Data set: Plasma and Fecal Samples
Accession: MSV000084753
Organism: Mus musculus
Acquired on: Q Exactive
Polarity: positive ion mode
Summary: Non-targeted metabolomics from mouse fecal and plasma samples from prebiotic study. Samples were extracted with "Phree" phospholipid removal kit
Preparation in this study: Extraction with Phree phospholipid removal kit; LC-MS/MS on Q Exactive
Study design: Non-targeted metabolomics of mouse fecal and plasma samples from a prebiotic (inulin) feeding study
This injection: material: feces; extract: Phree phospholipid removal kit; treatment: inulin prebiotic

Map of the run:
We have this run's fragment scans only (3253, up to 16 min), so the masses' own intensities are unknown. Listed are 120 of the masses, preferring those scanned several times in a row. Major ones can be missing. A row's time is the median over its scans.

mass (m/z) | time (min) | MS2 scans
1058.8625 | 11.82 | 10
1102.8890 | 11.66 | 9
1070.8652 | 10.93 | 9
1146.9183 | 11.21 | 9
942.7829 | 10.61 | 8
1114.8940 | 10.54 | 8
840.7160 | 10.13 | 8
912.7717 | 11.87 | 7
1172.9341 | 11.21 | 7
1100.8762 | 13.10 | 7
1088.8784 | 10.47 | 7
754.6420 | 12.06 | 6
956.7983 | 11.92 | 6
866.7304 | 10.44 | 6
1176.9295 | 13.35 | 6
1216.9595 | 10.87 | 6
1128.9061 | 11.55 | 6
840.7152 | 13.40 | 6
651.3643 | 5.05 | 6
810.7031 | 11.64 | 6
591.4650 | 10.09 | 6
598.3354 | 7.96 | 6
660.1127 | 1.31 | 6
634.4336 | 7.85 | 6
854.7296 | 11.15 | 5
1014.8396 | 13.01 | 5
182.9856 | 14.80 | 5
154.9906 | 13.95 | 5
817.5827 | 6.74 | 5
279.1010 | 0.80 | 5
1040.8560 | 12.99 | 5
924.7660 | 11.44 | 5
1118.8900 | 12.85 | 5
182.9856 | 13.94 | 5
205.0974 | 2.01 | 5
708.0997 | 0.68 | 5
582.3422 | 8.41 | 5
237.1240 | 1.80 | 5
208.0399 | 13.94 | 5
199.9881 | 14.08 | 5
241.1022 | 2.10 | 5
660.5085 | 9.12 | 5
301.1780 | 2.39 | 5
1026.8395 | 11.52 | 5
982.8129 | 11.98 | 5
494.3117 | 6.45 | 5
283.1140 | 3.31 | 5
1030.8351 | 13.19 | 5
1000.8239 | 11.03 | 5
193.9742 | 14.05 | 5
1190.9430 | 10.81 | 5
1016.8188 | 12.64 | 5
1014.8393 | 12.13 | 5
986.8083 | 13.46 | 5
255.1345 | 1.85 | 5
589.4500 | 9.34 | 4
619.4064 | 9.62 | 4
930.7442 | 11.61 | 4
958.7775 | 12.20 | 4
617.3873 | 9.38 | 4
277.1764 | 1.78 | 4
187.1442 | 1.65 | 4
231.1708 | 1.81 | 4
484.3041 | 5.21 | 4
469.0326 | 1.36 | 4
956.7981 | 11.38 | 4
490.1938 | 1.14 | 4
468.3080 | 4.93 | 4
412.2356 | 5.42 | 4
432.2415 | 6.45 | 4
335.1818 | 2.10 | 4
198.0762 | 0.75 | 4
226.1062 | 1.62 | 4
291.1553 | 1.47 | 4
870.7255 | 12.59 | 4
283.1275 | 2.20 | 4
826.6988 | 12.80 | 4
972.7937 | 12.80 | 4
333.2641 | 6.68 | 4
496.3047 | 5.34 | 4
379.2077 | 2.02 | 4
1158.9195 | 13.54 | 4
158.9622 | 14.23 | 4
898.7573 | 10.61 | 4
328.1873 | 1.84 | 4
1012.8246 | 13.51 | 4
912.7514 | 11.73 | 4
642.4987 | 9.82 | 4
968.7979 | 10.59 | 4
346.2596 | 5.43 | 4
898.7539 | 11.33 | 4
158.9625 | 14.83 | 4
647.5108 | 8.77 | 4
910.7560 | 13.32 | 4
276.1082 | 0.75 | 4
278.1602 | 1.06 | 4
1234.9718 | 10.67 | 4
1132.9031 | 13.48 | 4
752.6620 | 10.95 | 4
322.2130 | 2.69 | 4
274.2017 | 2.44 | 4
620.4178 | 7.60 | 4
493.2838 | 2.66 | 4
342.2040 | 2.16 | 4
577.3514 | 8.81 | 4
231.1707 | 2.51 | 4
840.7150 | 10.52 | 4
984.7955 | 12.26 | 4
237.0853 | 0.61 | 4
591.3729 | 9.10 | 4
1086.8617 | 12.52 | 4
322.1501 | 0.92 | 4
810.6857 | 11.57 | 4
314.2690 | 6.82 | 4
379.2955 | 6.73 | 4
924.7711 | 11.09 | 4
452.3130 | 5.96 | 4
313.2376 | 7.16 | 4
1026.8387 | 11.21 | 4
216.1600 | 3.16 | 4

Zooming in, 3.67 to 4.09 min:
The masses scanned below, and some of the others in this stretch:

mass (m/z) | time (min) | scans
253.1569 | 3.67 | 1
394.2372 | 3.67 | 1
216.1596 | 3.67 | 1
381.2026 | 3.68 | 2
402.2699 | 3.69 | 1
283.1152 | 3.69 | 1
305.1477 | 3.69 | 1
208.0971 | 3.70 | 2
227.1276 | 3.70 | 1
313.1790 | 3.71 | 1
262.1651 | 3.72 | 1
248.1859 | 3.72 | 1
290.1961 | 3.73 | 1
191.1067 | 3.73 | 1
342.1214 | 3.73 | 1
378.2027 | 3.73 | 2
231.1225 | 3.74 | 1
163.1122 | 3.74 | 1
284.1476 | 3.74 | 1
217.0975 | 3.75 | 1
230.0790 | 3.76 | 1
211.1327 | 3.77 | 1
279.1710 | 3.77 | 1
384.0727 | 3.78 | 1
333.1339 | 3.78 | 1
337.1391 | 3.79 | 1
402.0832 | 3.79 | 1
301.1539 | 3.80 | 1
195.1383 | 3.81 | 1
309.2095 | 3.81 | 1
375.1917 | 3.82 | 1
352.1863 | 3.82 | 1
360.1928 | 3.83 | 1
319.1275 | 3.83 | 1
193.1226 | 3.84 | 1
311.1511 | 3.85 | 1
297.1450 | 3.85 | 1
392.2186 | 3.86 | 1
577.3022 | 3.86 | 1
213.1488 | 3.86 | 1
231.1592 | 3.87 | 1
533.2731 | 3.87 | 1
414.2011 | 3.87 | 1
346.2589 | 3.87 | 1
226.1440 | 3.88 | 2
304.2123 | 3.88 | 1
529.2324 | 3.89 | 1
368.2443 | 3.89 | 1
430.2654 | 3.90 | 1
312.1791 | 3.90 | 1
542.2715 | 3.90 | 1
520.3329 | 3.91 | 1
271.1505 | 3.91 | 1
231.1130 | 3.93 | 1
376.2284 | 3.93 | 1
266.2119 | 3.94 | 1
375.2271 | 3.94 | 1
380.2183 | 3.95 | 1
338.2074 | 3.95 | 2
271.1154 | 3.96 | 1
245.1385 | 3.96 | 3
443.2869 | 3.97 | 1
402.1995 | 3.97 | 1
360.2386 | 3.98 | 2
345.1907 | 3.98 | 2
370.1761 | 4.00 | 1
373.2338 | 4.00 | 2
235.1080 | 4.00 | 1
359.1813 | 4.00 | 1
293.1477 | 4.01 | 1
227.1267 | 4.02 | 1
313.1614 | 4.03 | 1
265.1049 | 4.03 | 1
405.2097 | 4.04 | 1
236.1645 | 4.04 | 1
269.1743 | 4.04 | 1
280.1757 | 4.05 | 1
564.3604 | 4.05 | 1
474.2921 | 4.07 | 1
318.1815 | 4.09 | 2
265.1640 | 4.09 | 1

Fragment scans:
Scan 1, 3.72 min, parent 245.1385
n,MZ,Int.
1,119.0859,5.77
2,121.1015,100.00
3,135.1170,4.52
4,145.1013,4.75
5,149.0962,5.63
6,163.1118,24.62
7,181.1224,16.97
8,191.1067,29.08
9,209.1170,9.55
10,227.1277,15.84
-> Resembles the [M+H]+ spectrum of Hydroxysebacic acid (O=C(O)CCCCCCC(O)CC(=O)O, m/z 219.1227); the precursor differs by +C2H2. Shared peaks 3, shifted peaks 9. Likely C12H20O5, observed as [M+H]+. Treat the relationship as a lead only.
Peak formulas, by exact mass: m/z 119.0859 C9H11+; m/z 135.1170 C10H15+; m/z 145.1013 C11H13+; m/z 149.0962 C10H13O+; m/z 163.1118 C11H15O+; m/z 181.1224 C11H17O2+ (loss of CH2O2 + H2O); m/z 191.1067 C12H15O2+ (loss of 3 H2O); m/z 209.1170 C12H17O3+ (loss of 2 H2O); m/z 227.1277 C12H19O4+ (loss of H2O)

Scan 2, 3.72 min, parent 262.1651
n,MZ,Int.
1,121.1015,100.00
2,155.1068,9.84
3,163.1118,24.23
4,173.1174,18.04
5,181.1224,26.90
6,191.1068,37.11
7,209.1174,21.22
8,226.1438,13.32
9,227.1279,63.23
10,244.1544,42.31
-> Ion formula C12H24NO5+; adduct and structure open. Confidence 1.00.
Peak formulas, by exact mass: m/z 155.1068 C9H15O2+; m/z 163.1118 C11H15O+; m/z 173.1174 C9H17O3+ (loss of C3H7NO2); m/z 181.1224 C11H17O2+; m/z 191.1068 C12H15O2+; m/z 209.1174 C12H17O3+ (loss of 2 H2O + NH3); m/z 226.1438 C12H20NO3+ (loss of 2 H2O); m/z 227.1279 C12H19O4+ (loss of H2O + NH3); m/z 244.1544 C12H22NO4+ (loss of H2O)

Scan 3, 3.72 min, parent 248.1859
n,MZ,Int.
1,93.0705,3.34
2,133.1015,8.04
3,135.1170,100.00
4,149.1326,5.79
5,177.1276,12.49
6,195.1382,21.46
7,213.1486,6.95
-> Likely formula C12H22O4 ([M+NH4]+, ion C12H26NO4+). Confidence 0.98.
Peak formulas, by exact mass: m/z 133.1015 C10H13+; m/z 135.1170 C10H15+; m/z 149.1326 C11H17+; m/z 177.1276 C12H17O+; m/z 195.1382 C12H19O2+ (loss of 2 H2O + NH3); m/z 213.1486 C12H21O3+ (loss of H2O + NH3)

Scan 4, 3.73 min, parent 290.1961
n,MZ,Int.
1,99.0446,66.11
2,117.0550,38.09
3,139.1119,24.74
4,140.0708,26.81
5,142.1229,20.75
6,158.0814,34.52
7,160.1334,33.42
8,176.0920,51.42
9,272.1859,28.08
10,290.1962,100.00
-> Ion formula C14H28NO5+; adduct and structure open. Confidence 0.95.
Peak formulas, by exact mass: m/z 99.0446 C5H7O2+; m/z 117.0550 C5H9O3+; m/z 139.1119 C9H15O+; m/z 140.0708 C7H10NO2+; m/z 142.1229 C8H16NO+; m/z 158.0814 C7H12NO3+; m/z 160.1334 C8H18NO2+; m/z 176.0920 C7H14NO4+; m/z 272.1859 C14H26NO4+ (loss of H2O); m/z 290.1962 C14H28NO5+ (precursor)

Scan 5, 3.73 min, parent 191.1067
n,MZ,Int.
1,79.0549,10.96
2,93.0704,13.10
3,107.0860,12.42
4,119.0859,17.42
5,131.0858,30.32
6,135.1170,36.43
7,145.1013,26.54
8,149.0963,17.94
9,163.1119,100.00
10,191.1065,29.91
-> Ion formula C12H15O2+; adduct and structure open. Confidence 1.00.
Peak formulas, by exact mass: m/z 79.0549 C6H7+; m/z 93.0704 C7H9+ (loss of C5H6O2); m/z 107.0860 C8H11+ (loss of C4H4O2); m/z 119.0859 C9H11+ (loss of C3H4O2); m/z 131.0858 C10H11+ (loss of C2H4O2); m/z 135.1170 C10H15+ (loss of C2O2); m/z 145.1013 C11H13+ (loss of CH2O2); m/z 149.0963 C10H13O+ (loss of C2H2O); m/z 163.1119 C11H15O+ (loss of CO); m/z 191.1065 C12H15O2+ (precursor)

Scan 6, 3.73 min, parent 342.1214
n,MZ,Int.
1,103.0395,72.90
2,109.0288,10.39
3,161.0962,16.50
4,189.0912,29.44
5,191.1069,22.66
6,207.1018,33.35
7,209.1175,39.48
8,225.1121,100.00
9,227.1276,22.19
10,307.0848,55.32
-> Best ion formula, uncertain: C12H24NO8S+. Some main peaks are unassigned, so the spectrum may be mixed.

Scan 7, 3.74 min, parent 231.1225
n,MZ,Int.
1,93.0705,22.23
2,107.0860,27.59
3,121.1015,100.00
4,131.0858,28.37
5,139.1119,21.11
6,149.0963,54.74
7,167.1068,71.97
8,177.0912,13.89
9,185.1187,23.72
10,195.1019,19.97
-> Likely formula C11H18O5 ([M+H]+, ion C11H19O5+). Confidence 0.74.
Peak formulas, by exact mass: m/z 93.0705 C7H9+; m/z 107.0860 C8H11+; m/z 131.0858 C10H11+; m/z 139.1119 C9H15O+ (loss of C2H4O4); m/z 149.0963 C10H13O+; m/z 167.1068 C10H15O2+ (loss of CH2O2 + H2O); m/z 177.0912 C11H13O2+ (loss of 3 H2O); m/z 195.1019 C11H15O3+ (loss of 2 H2O)

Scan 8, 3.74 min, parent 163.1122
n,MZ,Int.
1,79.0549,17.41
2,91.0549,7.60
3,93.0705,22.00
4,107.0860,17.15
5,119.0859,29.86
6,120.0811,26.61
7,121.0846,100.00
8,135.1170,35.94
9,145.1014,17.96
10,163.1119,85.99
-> Losses from the precursor: H2O to 145.1014, CO to 135.1170. Small ions: 145.1014 C11H13+, 135.1170 C10H15+, 120.0811 C8H10N+, 119.0859 C9H11+, 107.0860 C8H11+, 93.0705 C7H9+, 91.0549 C7H7+, 79.0549 C6H7+. Commonly read as 120.0811 (phenylalanine immonium), though other structures fit.

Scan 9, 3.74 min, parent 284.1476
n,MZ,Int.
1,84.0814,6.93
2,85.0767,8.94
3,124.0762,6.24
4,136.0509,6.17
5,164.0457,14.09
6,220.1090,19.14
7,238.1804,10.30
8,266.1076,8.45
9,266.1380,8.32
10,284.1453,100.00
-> Losses from the precursor: H2O to 266.1380. Small ions: 85.0767 C4H9N2+, 84.0814 C5H10N+. Commonly read as 84.0814 (lysine or pipecolate immonium), though other structures fit.

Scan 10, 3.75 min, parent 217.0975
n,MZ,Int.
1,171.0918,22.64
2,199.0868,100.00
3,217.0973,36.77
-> Likely formula C12H12N2O2 ([M+H]+, ion C12H13N2O2+). Confidence 0.92.
Peak formulas, by exact mass: m/z 171.0918 C11H11N2+ (loss of CH2O2); m/z 199.0868 C12H11N2O+ (loss of H2O); m/z 217.0973 C12H13N2O2+ (precursor)
Possible structures for C12H12N2O2 [M+H]+ (probability): 1,2-dipyridin-2-ylethane-1,2-diol, OC(c1ccccn1)C(O)c1ccccn1, p=0.12; Caerulomycin F, COc1cc(CO)nc(-c2ccccn2)c1, p=0.06; not listed, p=0.82

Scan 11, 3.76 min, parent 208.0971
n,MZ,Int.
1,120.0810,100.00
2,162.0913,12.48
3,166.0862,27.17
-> Putatively N-acetylphenylalanine (C11H13NO3, [M+H]+): CC(=O)NC(Cc1ccccc1)C(=O)O A positional isomer or stereoisomer could give the same spectrum.
Peak formulas, by exact mass: m/z 120.0810 C8H10N+ phenylalanine immonium; m/z 162.0913 C10H12NO+ (loss of CH2O2); m/z 166.0862 C9H12NO2+ (loss of C2H2O)

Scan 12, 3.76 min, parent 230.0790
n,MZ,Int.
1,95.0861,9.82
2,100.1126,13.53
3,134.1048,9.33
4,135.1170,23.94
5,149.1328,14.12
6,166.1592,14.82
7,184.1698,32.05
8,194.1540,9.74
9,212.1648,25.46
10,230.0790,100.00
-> Appears at about the same time as scan 11, and together they fit one molecule, C11H13NO3, as [M+H]+ there and [M+Na]+ here. That would make the ion C11H13NNaO3+.

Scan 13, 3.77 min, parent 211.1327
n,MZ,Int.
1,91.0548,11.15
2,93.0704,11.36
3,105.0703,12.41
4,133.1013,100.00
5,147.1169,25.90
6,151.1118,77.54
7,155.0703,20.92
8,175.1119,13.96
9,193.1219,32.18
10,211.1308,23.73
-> Neutral formula C12H18O3 ([M+H]+); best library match Jasmonic acid, SMILES CCC=CCC1C(=O)CCC1CC(=O)O. No standard was run, so an isomer is possible.
Peak formulas, by exact mass: m/z 91.0548 C7H7+; m/z 93.0704 C7H9+; m/z 105.0703 C8H9+; m/z 133.1013 C10H13+ (loss of C2H6O3); m/z 147.1169 C11H15+ (loss of CH2O2 + H2O); m/z 151.1118 C10H15O+ (*C1CCC(=O)C1CC=CCC); m/z 155.0703 C8H11O3+ (*CC1C(=O)CCC1CC(=O)O); m/z 175.1119 C12H15O+ (loss of 2 H2O); m/z 193.1219 C12H17O2+ (loss of H2O)

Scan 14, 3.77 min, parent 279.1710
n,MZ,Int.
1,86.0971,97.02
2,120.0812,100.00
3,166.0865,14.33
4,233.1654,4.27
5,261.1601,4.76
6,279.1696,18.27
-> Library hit: H-Leu-Phe-OH; C15H22N2O3; [M+H]+; CC(C)CC(N)C(=O)NC(Cc1ccccc1)C(=O)O. Regioisomers cannot be ruled out by MS2.
Peak formulas, by exact mass: m/z 86.0971 C5H12N+; m/z 120.0812 C8H10N+; m/z 166.0865 C9H12NO2+; m/z 279.1696 C15H23N2O3+ (precursor)

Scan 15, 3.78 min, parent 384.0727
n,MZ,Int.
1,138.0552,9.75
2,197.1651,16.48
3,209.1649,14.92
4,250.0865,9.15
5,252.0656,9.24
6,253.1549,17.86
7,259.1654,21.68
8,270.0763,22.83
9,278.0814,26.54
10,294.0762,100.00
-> Best ion formula, uncertain: C19H14NO8+. Another ion of the same compound would help confirm this. Confidence 0.70.
Peak formulas, by exact mass: m/z 138.0552 C7H8NO2+; m/z 250.0865 C16H12NO2+; m/z 252.0656 C15H10NO3+; m/z 270.0763 C15H12NO4+; m/z 278.0814 C17H12NO3+; m/z 294.0762 C17H12NO4+ (loss of C2H2O4)

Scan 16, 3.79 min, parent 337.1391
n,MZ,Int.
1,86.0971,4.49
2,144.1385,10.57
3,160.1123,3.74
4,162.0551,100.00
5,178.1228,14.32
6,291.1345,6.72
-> Best ion formula, uncertain: C16H21N2O6+. Confidence 0.61.
Peak formulas, by exact mass: m/z 86.0971 C5H12N+; m/z 162.0551 C9H8NO2+; m/z 178.1228 C11H16NO+; m/z 291.1345 C15H19N2O4+ (loss of CH2O2)

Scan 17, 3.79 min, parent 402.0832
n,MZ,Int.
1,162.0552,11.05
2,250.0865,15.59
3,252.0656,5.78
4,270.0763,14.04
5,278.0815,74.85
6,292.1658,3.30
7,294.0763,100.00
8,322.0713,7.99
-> Likely formula C19H15NO9 ([M+H]+, ion C19H16NO9+). Confidence 0.71.
Peak formulas, by exact mass: m/z 162.0552 C9H8NO2+; m/z 250.0865 C16H12NO2+; m/z 252.0656 C15H10NO3+; m/z 270.0763 C15H12NO4+; m/z 278.0815 C17H12NO3+; m/z 294.0763 C17H12NO4+; m/z 322.0713 C18H12NO5+ (loss of CH4O4)

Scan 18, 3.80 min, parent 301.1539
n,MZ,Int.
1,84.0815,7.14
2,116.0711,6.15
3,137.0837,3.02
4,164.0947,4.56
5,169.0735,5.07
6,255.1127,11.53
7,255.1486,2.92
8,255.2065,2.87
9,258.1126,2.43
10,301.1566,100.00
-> Comes out with scan 14, and together they fit one molecule, C15H22N2O3, as [M+H]+ there and [M+Na]+ here. Going by this scan only: Best ion formula, uncertain: C17H21N2O3+. This scan alone may not settle the call. Confidence 0.73.
Peak formulas, by exact mass: m/z 84.0815 C5H10N+; m/z 116.0711 C5H10NO2+; m/z 137.0837 C8H11NO+•; m/z 164.0947 C9H12N2O+•; m/z 169.0735 C8H11NO3+•; m/z 255.1127 C15H15N2O2+ (loss of C2H6O); m/z 255.1486 C16H19N2O+ (loss of CH2O2); m/z 258.1126 C15H16NO3+ (loss of C2H5N); m/z 301.1566 C17H21N2O3+ (precursor)

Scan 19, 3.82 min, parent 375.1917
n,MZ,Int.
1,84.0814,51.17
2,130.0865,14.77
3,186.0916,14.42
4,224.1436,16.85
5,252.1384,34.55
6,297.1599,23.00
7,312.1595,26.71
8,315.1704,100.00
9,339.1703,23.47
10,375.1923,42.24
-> Likely formula C20H26N2O5 ([M+H]+, ion C20H27N2O5+). Confidence 0.89.
Peak formulas, by exact mass: m/z 84.0814 C5H10N+; m/z 130.0865 C6H12NO2+; m/z 186.0916 C12H12NO+; m/z 224.1436 C16H18N+; m/z 252.1384 C17H18NO+; m/z 297.1599 C18H21N2O2+ (loss of C2H6O3); m/z 312.1595 C19H22NO3+ (loss of CH5NO2); m/z 315.1704 C18H23N2O3+ (loss of C2H4O2); m/z 339.1703 C20H23N2O3+ (loss of 2 H2O); m/z 375.1923 C20H27N2O5+ (precursor)

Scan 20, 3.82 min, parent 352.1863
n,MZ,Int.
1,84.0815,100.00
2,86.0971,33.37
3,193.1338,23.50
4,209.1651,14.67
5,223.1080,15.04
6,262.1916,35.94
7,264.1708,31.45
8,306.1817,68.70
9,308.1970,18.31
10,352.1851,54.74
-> Losses from the precursor: CO2 to 308.1970, CH2O2 to 306.1817. Formula candidates: C17H26N3O5+ 0.86. The first would be C17H25N3O5 as [M+H]+. Assuming C17H26N3O5+: peaks explained: 308.1970 C16H26N3O3+, 306.1817 C16H24N3O3+, 264.1708 C14H22N3O2+, 262.1916 C15H24N3O+, 223.1080 C11H15N2O3+, 209.1651 C12H21N2O+, 193.1338 C11H17N2O+, 86.0971 C5H12N+, 84.0815 C5H10N+.

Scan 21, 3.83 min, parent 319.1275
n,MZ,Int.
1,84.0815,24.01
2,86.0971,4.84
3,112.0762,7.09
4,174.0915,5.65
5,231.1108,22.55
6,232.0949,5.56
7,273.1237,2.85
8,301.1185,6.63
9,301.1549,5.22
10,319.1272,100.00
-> Best ion formula, uncertain: C14H20N2NaO5+. Another ion of the same compound would help confirm this. Confidence 0.76.
Peak formulas, by exact mass: m/z 84.0815 C5H10N+; m/z 86.0971 C5H12N+; m/z 112.0762 C6H10NO+; m/z 174.0915 C11H12NO+; m/z 231.1108 C11H16N2NaO2+ (loss of C3H4O3); m/z 232.0949 C11H15NNaO3+ (loss of C3H5NO2); m/z 319.1272 C14H20N2NaO5+ (precursor)

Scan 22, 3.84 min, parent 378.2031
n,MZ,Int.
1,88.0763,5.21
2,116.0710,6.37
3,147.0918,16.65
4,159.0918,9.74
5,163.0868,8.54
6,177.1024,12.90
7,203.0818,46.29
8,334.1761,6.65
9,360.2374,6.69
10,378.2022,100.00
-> Best ion formula, uncertain: C19H28N3O5+. Another ion of the same compound would help confirm this. Confidence 0.61.
Peak formulas, by exact mass: m/z 88.0763 C4H10NO+; m/z 116.0710 C5H10NO2+; m/z 147.0918 C9H11N2+; m/z 159.0918 C10H11N2+; m/z 163.0868 C9H11N2O+; m/z 177.1024 C10H13N2O+; m/z 203.0818 C11H11N2O2+; m/z 334.1761 C17H24N3O4+ (loss of C2H4O); m/z 378.2022 C19H28N3O5+ (precursor)

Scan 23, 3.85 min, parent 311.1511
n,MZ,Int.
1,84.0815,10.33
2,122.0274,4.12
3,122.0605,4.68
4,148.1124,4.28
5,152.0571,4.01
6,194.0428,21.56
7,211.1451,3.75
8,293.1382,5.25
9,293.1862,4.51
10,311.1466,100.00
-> Small ions: 148.1124 C10H14N+, 122.0605 C7H8NO+, 84.0815 C5H10N+. Commonly read as 84.0815 (lysine or pipecolate immonium), though other structures fit.

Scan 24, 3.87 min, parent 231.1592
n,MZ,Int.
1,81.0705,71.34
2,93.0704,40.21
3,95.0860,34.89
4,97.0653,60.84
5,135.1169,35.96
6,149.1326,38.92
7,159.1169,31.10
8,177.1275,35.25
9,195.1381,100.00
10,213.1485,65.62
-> Likely formula C12H22O4 ([M+H]+, ion C12H23O4+). Confidence 0.84.
Peak formulas, by exact mass: m/z 81.0705 C6H9+; m/z 93.0704 C7H9+; m/z 95.0860 C7H11+; m/z 97.0653 C6H9O+; m/z 135.1169 C10H15+; m/z 149.1326 C11H17+; m/z 159.1169 C12H15+; m/z 177.1275 C12H17O+ (loss of 3 H2O); m/z 195.1381 C12H19O2+ (loss of 2 H2O); m/z 213.1485 C12H21O3+ (loss of H2O)
Possible structures for C12H22O4 [M+H]+ (probability): Dodecanedioic acid, O=C(O)CCCCCCCCCCC(=O)O, p=0.26; not listed, p=0.74

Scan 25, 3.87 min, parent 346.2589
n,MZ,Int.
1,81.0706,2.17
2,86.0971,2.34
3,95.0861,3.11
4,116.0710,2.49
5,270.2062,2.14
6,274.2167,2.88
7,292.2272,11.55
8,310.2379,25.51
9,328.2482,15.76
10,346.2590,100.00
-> Likely formula C18H35NO5 ([M+H]+, ion C18H36NO5+). Confidence 0.94.
Peak formulas, by exact mass: m/z 81.0706 C6H9+; m/z 86.0971 C5H12N+; m/z 95.0861 C7H11+; m/z 116.0710 C5H10NO2+; m/z 270.2062 C15H28NO3+ (loss of C3H8O2); m/z 274.2167 C18H28NO+; m/z 292.2272 C18H30NO2+ (loss of 3 H2O); m/z 310.2379 C18H32NO3+ (loss of 2 H2O); m/z 328.2482 C18H34NO4+ (loss of H2O); m/z 346.2590 C18H36NO5+ (precursor)
Possible structures for C18H35NO5 [M+H]+ (probability): CC1NC(CCC(O)CCCCCCC(O)CC(=O)O)CCC1O, p=0.23; CC1CNC(C)C(O)C(C)(O)COC(=O)C(C)CCCC(C)(O)C1, p=0.05; not listed, p=0.72

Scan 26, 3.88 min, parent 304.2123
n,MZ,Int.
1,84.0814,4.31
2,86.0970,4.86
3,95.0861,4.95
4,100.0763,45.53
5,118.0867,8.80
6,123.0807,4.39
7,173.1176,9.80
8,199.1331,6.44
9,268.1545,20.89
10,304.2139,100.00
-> Likely formula C15H29NO5 ([M+H]+, ion C15H30NO5+). This scan alone may not settle the call. Confidence 0.75.
Peak formulas, by exact mass: m/z 84.0814 C5H10N+; m/z 86.0970 C5H12N+; m/z 95.0861 C7H11+; m/z 100.0763 C5H10NO+; m/z 118.0867 C5H12NO2+; m/z 123.0807 C8H11O+; m/z 173.1176 C9H17O3+; m/z 199.1331 C11H19O3+; m/z 304.2139 C15H30NO5+ (precursor)

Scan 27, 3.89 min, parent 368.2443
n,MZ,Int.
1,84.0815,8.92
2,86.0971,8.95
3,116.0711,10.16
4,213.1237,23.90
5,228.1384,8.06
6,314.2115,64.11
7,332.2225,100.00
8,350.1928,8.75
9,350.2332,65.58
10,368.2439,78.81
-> Likely formula C20H33NO5 ([M+H]+, ion C20H34NO5+). Confidence 0.91.
Peak formulas, by exact mass: m/z 84.0815 C5H10N+; m/z 86.0971 C5H12N+; m/z 116.0711 C5H10NO2+; m/z 314.2115 C20H28NO2+ (loss of 3 H2O); m/z 332.2225 C20H30NO3+ (loss of 2 H2O); m/z 350.2332 C20H32NO4+ (loss of H2O); m/z 368.2439 C20H34NO5+ (precursor)

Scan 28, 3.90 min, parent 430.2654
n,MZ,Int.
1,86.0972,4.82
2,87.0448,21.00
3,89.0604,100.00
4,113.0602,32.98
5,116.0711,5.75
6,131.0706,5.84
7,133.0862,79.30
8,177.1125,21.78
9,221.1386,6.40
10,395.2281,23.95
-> Likely formula C18H36O10 ([M+NH4]+, ion C18H40NO10+). Confidence 0.97.
Peak formulas, by exact mass: m/z 87.0448 C4H7O2+; m/z 89.0604 C4H9O2+; m/z 113.0602 C6H9O2+; m/z 131.0706 C6H11O3+; m/z 133.0862 C6H13O3+; m/z 177.1125 C8H17O4+; m/z 221.1386 C10H21O5+; m/z 395.2281 C18H35O9+ (loss of H2O + NH3)
Possible structures for C18H36O10 [M+NH4]+ (probability): O=C(O)CCCOCCOCCOCCOCCOCCOCCOCCO (in silico), p=0.08; COC(=O)CCOCCOCCOCCOCCOCCOCCOCCO, p=0.08; O=CCOCCOCCOCCOCCOCCOCCOCCOCCO (in silico), p=0.04; not listed, p=0.80

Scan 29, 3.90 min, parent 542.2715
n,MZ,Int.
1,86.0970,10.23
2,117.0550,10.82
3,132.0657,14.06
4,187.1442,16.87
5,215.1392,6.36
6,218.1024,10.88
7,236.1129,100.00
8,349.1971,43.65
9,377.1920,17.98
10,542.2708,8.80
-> Likely formula C25H39N3O10 ([M+H]+, ion C25H40N3O10+). Confidence 0.99. Class: Carboxylic acids and derivatives.
Peak formulas, by exact mass: m/z 86.0970 C5H12N+; m/z 117.0550 C5H9O3+; m/z 132.0657 C5H10NO3+; m/z 187.1442 C9H19N2O2+; m/z 215.1392 C10H19N2O3+; m/z 218.1024 C9H16NO5+; m/z 236.1129 C9H18NO6+; m/z 349.1971 C15H29N2O7+; m/z 377.1920 C16H29N2O8+; m/z 542.2708 C25H40N3O10+ (precursor)
Possible structures for C25H39N3O10 [M+H]+ (probability): CCC(C)C(NC(=O)C(NCC(=O)C(O)C(O)C(O)CO)C(C)O)C(=O)NC(Cc1ccccc1)C(=O)O (in silico), p=0.08; CC(C)CC(NC(=O)C(NCC(=O)C(O)C(O)C(O)CO)C(C)O)C(=O)NC(Cc1ccccc1)C(=O)O (in silico), p=0.07; not listed, p=0.85

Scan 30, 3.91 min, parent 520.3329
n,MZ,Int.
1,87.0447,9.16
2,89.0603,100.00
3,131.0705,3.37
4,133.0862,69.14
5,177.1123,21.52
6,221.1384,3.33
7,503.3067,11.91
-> [M+NH4]+ of undecaethylene glycol (C22H46O12); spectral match. O(CCOCCOCCO)CCOCCOCCOCCOCCOCCOCCOCCO No standard was run, so an isomer is possible.
Peak formulas, by exact mass: m/z 87.0447 C4H7O2+; m/z 89.0603 C4H9O2+ (*CCOCCO); m/z 131.0705 C6H11O3+; m/z 133.0862 C6H13O3+ (*CCOCCOCCO); m/z 177.1123 C8H17O4+ (*CCOCCOCCOCCO); m/z 221.1384 C10H21O5+ (*CCOCCOCCOCCOCCO); m/z 503.3067 C22H47O12+ (loss of NH3)

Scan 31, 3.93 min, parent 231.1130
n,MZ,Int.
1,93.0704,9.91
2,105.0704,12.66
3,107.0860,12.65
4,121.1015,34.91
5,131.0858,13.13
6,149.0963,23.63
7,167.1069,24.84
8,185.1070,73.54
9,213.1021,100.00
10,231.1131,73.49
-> Likely formula C13H14N2O2 ([M+H]+, ion C13H15N2O2+). Confidence 0.92.
Peak formulas, by exact mass: m/z 93.0704 C7H9+; m/z 105.0704 C8H9+; m/z 107.0860 C8H11+; m/z 131.0858 C10H11+; m/z 149.0963 C10H13O+ (loss of C3H2N2O); m/z 185.1070 C12H13N2+ (loss of CH2O2); m/z 213.1021 C13H13N2O+ (loss of H2O); m/z 231.1131 C13H15N2O2+ (precursor)

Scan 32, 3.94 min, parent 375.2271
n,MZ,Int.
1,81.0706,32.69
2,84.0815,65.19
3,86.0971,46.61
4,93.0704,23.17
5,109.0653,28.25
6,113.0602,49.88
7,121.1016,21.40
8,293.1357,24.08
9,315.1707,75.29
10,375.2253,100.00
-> Small ions: 113.0602 C6H9O2+, 109.0653 C7H9O+, 93.0704 C7H9+, 86.0971 C5H12N+, 84.0815 C5H10N+, 81.0706 C6H9+. Commonly read as 86.0971 (leucine or isoleucine immonium), 84.0815 (lysine or pipecolate immonium), though other structures fit. Formula candidates: C21H31N2O4+ 0.19.

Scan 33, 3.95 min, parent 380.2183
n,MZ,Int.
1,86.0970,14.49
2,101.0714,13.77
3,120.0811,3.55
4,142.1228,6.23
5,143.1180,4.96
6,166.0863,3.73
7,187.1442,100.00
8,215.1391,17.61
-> Likely formula C19H29N3O5 ([M+H]+, ion C19H30N3O5+). Confidence 1.00. Class: Polypeptides.
Peak formulas, by exact mass: m/z 86.0970 C5H12N+; m/z 101.0714 C4H9N2O+; m/z 142.1228 C8H16NO+; m/z 143.1180 C7H15N2O+; m/z 187.1442 C9H19N2O2+; m/z 215.1391 C10H19N2O3+
Possible structures for C19H29N3O5 [M+H]+ (probability): Thr-Ile-Phe, CCC(C)C(NC(=O)C(N)C(C)O)C(=O)NC(Cc1ccccc1)C(=O)O, p=0.44; Thr-Leu-Phe, CC(C)CC(NC(=O)C(N)C(C)O)C(=O)NC(Cc1ccccc1)C(=O)O, p=0.07; not listed, p=0.49

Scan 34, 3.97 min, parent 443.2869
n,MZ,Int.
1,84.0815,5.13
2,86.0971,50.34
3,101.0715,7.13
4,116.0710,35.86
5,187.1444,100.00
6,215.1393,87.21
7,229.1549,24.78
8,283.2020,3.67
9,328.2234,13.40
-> Likely formula C21H38N4O6 ([M+H]+, ion C21H39N4O6+). Confidence 0.98.
Peak formulas, by exact mass: m/z 84.0815 C5H10N+; m/z 86.0971 C5H12N+; m/z 101.0715 C4H9N2O+; m/z 116.0710 C5H10NO2+; m/z 187.1444 C9H19N2O2+; m/z 215.1393 C10H19N2O3+; m/z 229.1549 C11H21N2O3+; m/z 328.2234 C16H30N3O4+
Possible structures for C21H38N4O6 [M+H]+ (probability): CCC(C)C(NC(=O)C(N)C(C)O)C(=O)NC(C(=O)N1CCCC1C(=O)O)C(C)CC (in silico), p=0.07; CCC(C)C(NC(=O)C(N)C(C)O)C(=O)NC(CC(C)C)C(=O)N1CCCC1C(=O)O (in silico), p=0.04; not listed, p=0.89

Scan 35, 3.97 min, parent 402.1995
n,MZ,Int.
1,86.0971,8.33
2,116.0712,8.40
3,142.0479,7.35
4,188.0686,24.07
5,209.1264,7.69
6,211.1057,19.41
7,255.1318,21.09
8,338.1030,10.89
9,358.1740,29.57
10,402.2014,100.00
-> Appears at about the same time as scan 33, and the two masses fit one molecule, C19H29N3O5, as [M+H]+ there and [M+Na]+ here. [M+Na]+ of C19H29N3O5; a weak lead is Ile-Thr-Phe, CCC(C)C(N)C(=O)NC(C(=O)NC(Cc1ccccc1)C(=O)O)C(C)O or something close to it. Confidence 0.51. Class: Polypeptides.
Peak formulas, by exact mass: m/z 86.0971 C5H12N+; m/z 116.0712 C5H10NO2+; m/z 142.0479 C4H9NNaO3+; m/z 188.0686 C9H11NNaO2+; m/z 209.1264 C9H18N2NaO2+; m/z 211.1057 C8H16N2NaO3+; m/z 255.1318 C10H20N2NaO4+; m/z 358.1740 C17H25N3NaO4+ (loss of C2H4O); m/z 402.2014 C19H29N3NaO5+ (precursor)

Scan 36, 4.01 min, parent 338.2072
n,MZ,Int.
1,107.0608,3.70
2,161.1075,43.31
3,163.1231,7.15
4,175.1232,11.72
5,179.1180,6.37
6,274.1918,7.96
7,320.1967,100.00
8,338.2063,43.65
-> Likely formula C17H27N3O4 ([M+H]+, ion C17H28N3O4+). Confidence 0.86.
Peak formulas, by exact mass: m/z 161.1075 C10H13N2+; m/z 163.1231 C10H15N2+; m/z 175.1232 C11H15N2+; m/z 179.1180 C10H15N2O+; m/z 274.1918 C16H24N3O+ (loss of CH2O2 + H2O); m/z 320.1967 C17H26N3O3+ (loss of H2O); m/z 338.2063 C17H28N3O4+ (precursor)

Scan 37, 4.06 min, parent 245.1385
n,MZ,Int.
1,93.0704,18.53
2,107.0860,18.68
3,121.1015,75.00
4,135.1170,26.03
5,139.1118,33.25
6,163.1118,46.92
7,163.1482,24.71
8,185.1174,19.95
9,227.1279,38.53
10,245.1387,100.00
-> Ion formula C12H21O5+; adduct and structure open. Confidence 1.00.
Peak formulas, by exact mass: m/z 93.0704 C7H9+; m/z 107.0860 C8H11+; m/z 135.1170 C10H15+; m/z 139.1118 C9H15O+; m/z 163.1118 C11H15O+; m/z 185.1174 C10H17O3+ (loss of C2H4O2); m/z 227.1279 C12H19O4+ (loss of H2O); m/z 245.1387 C12H21O5+ (precursor)

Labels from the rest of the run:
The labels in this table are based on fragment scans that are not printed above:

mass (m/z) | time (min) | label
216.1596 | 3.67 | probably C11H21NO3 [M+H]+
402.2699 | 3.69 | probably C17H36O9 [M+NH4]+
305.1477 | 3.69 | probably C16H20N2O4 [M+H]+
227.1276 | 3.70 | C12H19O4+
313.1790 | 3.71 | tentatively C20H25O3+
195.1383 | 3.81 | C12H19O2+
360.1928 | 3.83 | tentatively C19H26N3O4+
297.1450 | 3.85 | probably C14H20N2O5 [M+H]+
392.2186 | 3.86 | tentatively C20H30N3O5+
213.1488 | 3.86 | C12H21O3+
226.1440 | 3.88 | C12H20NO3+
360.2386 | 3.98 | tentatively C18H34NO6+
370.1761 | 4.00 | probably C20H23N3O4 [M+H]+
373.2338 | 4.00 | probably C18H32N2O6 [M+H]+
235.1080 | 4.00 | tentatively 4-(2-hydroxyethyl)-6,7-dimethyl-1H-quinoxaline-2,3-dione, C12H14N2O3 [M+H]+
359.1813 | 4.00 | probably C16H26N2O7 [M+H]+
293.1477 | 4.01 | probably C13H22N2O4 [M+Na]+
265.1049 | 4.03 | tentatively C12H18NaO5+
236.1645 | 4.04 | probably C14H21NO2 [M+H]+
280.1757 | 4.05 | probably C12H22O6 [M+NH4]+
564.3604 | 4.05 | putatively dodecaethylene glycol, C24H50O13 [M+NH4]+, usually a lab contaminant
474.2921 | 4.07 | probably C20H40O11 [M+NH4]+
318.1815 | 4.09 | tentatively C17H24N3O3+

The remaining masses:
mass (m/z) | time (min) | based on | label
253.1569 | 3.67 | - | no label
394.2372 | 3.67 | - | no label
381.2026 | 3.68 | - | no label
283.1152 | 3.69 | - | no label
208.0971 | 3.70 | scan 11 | putatively N-acetylphenylalanine, C11H13NO3 [M+H]+
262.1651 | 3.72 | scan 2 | C12H24NO5+
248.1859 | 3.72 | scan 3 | probably C12H22O4 [M+NH4]+
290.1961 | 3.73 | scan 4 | C14H28NO5+
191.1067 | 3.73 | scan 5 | C12H15O2+
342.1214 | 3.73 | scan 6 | tentatively C12H24NO8S+ (the spectrum may be mixed)
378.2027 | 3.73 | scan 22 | tentatively C19H28N3O5+
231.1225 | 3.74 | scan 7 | probably C11H18O5 [M+H]+
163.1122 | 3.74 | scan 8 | no label
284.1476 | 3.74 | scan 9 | no label
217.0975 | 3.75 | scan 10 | probably C12H12N2O2 [M+H]+
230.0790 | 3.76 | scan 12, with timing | probably [M+Na]+ of the molecule that gives 208.0971 (putatively N-acetylphenylalanine)
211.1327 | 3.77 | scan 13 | putatively Jasmonic acid, C12H18O3 [M+H]+
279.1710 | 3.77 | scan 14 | putatively H-Leu-Phe-OH or an isomer, C15H22N2O3 [M+H]+
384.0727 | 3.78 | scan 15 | tentatively C19H14NO8+
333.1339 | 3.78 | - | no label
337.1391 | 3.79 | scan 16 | tentatively C16H21N2O6+
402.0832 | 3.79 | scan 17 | probably C19H15NO9 [M+H]+
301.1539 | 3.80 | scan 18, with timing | tentatively C17H21N2O3+, though it may just be [M+Na]+ of the molecule that gives 279.1710 (putatively H-Leu-Phe-OH or an isomer)
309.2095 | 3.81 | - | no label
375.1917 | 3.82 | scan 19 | probably C20H26N2O5 [M+H]+
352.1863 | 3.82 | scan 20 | no label
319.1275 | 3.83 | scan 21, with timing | probably [M+Na]+ of the molecule that gives 297.1450 (C14H20N2O5)
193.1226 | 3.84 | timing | probably [M+H-H2O]+ of the molecule that gives 211.1327 (putatively Jasmonic acid)
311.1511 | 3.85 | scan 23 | no label
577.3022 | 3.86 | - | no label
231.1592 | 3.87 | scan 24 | probably C12H22O4 [M+H]+
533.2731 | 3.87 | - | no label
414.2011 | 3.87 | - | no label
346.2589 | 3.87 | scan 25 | probably C18H35NO5 [M+H]+
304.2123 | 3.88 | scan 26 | probably C15H29NO5 [M+H]+
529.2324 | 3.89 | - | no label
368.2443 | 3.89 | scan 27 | probably C20H33NO5 [M+H]+
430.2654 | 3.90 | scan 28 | probably C18H36O10 [M+NH4]+
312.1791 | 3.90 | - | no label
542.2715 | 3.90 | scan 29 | probably C25H39N3O10 [M+H]+
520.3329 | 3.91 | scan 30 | putatively undecaethylene glycol, C22H46O12 [M+NH4]+, usually a lab contaminant
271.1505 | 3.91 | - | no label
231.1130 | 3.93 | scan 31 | probably C13H14N2O2 [M+H]+
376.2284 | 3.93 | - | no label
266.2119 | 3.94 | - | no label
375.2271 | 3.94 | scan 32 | no label
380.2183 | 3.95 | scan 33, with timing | probably [M+H]+ of the molecule that gives 402.1995 (tentatively Ile-Thr-Phe or an isomer)
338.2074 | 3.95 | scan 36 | probably C17H27N3O4 [M+H]+
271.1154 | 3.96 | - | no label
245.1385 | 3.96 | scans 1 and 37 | probably C12H20O5 [M+H]+
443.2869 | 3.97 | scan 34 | probably C21H38N4O6 [M+H]+
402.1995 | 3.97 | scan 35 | tentatively Ile-Thr-Phe or an isomer, C19H29N3O5 [M+Na]+
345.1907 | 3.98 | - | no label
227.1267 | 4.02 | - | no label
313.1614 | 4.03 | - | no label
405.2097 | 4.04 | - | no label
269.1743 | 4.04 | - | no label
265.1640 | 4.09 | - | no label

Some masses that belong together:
- At 3.70 min, 2 masses probably come from one molecule, putatively N-acetylphenylalanine (C11H13NO3): 208.0971 [M+H]+ and 230.0790 [M+Na]+.
- At 3.77 min, 2 masses probably come from one molecule, putatively Jasmonic acid (C12H18O3): 211.1327 [M+H]+ and 193.1226 [M+H-H2O]+.
- At 3.85 min, 2 masses probably come from one molecule, C14H20N2O5: 297.1450 [M+H]+ and 319.1275 [M+Na]+.
- At 3.97 min, 2 masses probably come from one molecule, tentatively Ile-Thr-Phe or an isomer (C19H29N3O5): 402.1995 [M+Na]+ and 380.2183 [M+H]+.